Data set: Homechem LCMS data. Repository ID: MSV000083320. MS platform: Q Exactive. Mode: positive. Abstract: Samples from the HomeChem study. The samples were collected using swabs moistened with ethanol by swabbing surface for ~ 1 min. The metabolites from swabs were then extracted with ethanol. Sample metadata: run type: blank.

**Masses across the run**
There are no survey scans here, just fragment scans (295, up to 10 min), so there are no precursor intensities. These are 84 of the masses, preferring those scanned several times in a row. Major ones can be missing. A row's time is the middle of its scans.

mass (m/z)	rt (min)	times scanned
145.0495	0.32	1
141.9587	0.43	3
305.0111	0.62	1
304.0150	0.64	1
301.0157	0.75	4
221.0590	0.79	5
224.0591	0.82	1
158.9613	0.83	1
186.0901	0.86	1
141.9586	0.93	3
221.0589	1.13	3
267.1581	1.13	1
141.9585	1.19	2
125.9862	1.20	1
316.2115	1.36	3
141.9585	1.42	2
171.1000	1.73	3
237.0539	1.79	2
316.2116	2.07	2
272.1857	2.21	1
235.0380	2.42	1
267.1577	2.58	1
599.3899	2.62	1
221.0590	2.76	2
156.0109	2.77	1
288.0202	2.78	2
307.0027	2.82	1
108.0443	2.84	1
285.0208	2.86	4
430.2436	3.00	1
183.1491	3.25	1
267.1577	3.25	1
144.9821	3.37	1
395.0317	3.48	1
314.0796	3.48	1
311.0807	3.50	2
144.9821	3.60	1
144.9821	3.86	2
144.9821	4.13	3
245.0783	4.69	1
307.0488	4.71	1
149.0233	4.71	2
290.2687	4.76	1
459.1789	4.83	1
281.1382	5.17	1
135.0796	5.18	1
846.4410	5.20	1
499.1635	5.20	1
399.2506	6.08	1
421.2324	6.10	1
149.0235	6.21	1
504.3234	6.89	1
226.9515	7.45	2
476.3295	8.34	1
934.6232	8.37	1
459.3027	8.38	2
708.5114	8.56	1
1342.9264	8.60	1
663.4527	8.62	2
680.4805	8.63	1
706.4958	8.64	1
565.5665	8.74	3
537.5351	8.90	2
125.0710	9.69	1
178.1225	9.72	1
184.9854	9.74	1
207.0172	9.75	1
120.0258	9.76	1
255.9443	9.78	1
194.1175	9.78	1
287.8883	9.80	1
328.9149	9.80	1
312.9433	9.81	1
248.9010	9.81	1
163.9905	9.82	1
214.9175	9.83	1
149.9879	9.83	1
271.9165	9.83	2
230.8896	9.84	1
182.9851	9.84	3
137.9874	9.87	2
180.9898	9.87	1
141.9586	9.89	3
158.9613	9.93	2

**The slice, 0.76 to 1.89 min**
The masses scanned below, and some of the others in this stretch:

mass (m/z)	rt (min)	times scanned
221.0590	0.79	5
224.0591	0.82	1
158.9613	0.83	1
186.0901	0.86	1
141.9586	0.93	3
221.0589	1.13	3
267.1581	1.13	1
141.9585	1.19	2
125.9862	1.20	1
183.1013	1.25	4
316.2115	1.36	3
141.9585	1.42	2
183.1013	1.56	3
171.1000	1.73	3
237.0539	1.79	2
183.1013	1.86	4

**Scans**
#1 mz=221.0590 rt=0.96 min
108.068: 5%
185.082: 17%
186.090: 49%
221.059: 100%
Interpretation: Ion C10H10ClN4+, likely [M+H]+ of C10H9ClN4; structure open.
Ranked candidates for C10H9ClN4 [M+H]+:
- 4-N-(6-chloropyridazin-3-yl)benzene-1,4-diamine, Nc1ccc(Nc2ccc(Cl)nn2)cc1 (29%)
- 4-N-(5-chloropyrimidin-2-yl)benzene-1,4-diamine, Nc1ccc(Nc2ncc(Cl)cn2)cc1 (4%)
- Nc1ccc(Nc2nccc(Cl)n2)cc1 (in silico) (3%)
- other (64%)
Peak assignments:
- 185.082 C10H9N4+
- 186.090 C10H10N4+•
- 221.059 C10H10ClN4+ precursor

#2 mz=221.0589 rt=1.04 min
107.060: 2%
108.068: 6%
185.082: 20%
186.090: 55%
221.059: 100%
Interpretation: Ion C10H10ClN4+, likely [M+H]+ of C10H9ClN4; structure open.
Ranked candidates for C10H9ClN4 [M+H]+:
- 4-N-(6-chloropyridazin-3-yl)benzene-1,4-diamine, Nc1ccc(Nc2ccc(Cl)nn2)cc1 (29%)
- 4-N-(5-chloropyrimidin-2-yl)benzene-1,4-diamine, Nc1ccc(Nc2ncc(Cl)cn2)cc1 (4%)
- Nc1ccc(Nc2nccc(Cl)n2)cc1 (in silico) (3%)
- other (64%)
Peak assignments:
- 107.060 C6H7N2+
- 108.068 C6H8N2+•
- 185.082 C10H9N4+
- 186.090 C10H10N4+•
- 221.059 C10H10ClN4+ precursor

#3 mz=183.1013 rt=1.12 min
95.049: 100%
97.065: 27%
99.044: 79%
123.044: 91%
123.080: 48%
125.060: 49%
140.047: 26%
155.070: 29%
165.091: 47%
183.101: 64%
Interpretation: The ion is C10H15O3+.
Peak assignments:
- 95.049 C6H7O+
- 97.065 C6H9O+
- 99.044 C5H7O2+
- 123.044 C7H7O2+
- 123.080 C8H11O+
- 125.060 C7H9O2+
- 140.047 C7H8O3+•
- 155.070 C8H11O3+
- 165.091 C10H13O2+
- 183.101 C10H15O3+ precursor

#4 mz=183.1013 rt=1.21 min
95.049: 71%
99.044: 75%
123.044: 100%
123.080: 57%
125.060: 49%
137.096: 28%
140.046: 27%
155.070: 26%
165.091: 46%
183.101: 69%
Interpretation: The ion is C10H15O3+.
Peak assignments:
- 95.049 C6H7O+
- 99.044 C5H7O2+
- 123.044 C7H7O2+
- 123.080 C8H11O+
- 125.060 C7H9O2+
- 137.096 C9H13O+
- 140.046 C7H8O3+•
- 155.070 C8H11O3+
- 165.091 C10H13O2+
- 183.101 C10H15O3+ precursor

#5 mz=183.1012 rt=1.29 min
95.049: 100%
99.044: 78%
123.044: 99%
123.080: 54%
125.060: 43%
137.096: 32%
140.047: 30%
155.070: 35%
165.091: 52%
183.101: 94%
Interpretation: The ion is C10H15O3+.
Peak assignments:
- 95.049 C6H7O+
- 99.044 C5H7O2+
- 123.044 C7H7O2+
- 123.080 C8H11O+
- 125.060 C7H9O2+
- 137.096 C9H13O+
- 140.047 C7H8O3+•
- 155.070 C8H11O3+
- 165.091 C10H13O2+
- 183.101 C10H15O3+ precursor

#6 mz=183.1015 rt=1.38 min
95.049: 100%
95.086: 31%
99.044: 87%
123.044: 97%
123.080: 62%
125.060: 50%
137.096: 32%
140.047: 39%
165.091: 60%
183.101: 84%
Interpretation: The ion is C10H15O3+.
Peak assignments:
- 95.049 C6H7O+
- 95.086 C7H11+
- 99.044 C5H7O2+
- 123.044 C7H7O2+
- 123.080 C8H11O+
- 125.060 C7H9O2+
- 137.096 C9H13O+
- 140.047 C7H8O3+•
- 165.091 C10H13O2+
- 183.101 C10H15O3+ precursor

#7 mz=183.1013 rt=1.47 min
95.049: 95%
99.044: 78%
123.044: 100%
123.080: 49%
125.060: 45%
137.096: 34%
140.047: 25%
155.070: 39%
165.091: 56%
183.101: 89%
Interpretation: The ion is C10H15O3+.
Peak assignments:
- 95.049 C6H7O+
- 99.044 C5H7O2+
- 123.044 C7H7O2+
- 123.080 C8H11O+
- 125.060 C7H9O2+
- 137.096 C9H13O+
- 140.047 C7H8O3+•
- 155.070 C8H11O3+
- 165.091 C10H13O2+
- 183.101 C10H15O3+ precursor

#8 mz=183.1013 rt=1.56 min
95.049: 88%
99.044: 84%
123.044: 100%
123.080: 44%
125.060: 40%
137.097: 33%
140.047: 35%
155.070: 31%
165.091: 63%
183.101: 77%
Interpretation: The ion is C10H15O3+.
Peak assignments:
- 95.049 C6H7O+
- 99.044 C5H7O2+
- 123.044 C7H7O2+
- 123.080 C8H11O+
- 125.060 C7H9O2+
- 137.097 C9H13O+
- 140.047 C7H8O3+•
- 155.070 C8H11O3+
- 165.091 C10H13O2+
- 183.101 C10H15O3+ precursor

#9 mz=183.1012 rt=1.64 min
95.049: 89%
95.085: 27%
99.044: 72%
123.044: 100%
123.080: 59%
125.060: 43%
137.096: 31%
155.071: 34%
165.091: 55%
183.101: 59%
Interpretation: The ion is C10H15O3+.
Peak assignments:
- 95.049 C6H7O+
- 95.085 C7H11+
- 99.044 C5H7O2+
- 123.044 C7H7O2+
- 123.080 C8H11O+
- 125.060 C7H9O2+
- 137.096 C9H13O+
- 155.071 C8H11O3+
- 165.091 C10H13O2+
- 183.101 C10H15O3+ precursor

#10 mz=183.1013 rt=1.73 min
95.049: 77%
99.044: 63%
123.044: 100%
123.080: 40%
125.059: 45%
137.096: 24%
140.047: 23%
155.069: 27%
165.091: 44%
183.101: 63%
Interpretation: The ion is C10H15O3+.
Peak assignments:
- 95.049 C6H7O+
- 99.044 C5H7O2+
- 123.044 C7H7O2+
- 123.080 C8H11O+
- 125.059 C7H9O2+
- 137.096 C9H13O+
- 140.047 C7H8O3+•
- 155.069 C8H11O3+
- 165.091 C10H13O2+
- 183.101 C10H15O3+ precursor

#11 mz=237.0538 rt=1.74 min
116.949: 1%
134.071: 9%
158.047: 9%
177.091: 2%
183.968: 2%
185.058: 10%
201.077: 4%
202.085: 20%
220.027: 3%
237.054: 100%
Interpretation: Ion C10H10ClN4O+, likely [M+H]+ of C10H9ClN4O; structure open.
Peak assignments:
- 134.071 C7H8N3+
- 201.077 C10H9N4O+
- 202.085 C10H10N4O+•
- 220.027 C10H7ClN3O+
- 237.054 C10H10ClN4O+ precursor

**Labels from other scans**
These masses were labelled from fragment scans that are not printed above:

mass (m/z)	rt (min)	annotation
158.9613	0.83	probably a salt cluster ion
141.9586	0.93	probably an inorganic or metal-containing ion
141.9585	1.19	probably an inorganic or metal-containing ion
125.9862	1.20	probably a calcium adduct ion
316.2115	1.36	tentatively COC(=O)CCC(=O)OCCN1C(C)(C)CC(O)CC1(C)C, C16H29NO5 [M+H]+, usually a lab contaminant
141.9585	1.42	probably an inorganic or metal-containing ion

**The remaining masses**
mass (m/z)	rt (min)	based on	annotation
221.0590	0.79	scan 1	probably C10H9ClN4 [M+H]+
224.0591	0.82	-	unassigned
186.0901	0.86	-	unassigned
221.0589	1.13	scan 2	probably C10H9ClN4 [M+H]+
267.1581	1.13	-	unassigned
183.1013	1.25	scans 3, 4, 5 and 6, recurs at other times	C10H15O3+ (perhaps background, or a peak's tail)
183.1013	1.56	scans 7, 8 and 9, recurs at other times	C10H15O3+ (perhaps background, or a peak's tail)
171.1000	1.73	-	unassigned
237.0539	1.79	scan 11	probably C10H9ClN4O [M+H]+
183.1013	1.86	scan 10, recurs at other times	C10H15O3+ (perhaps background, or a peak's tail)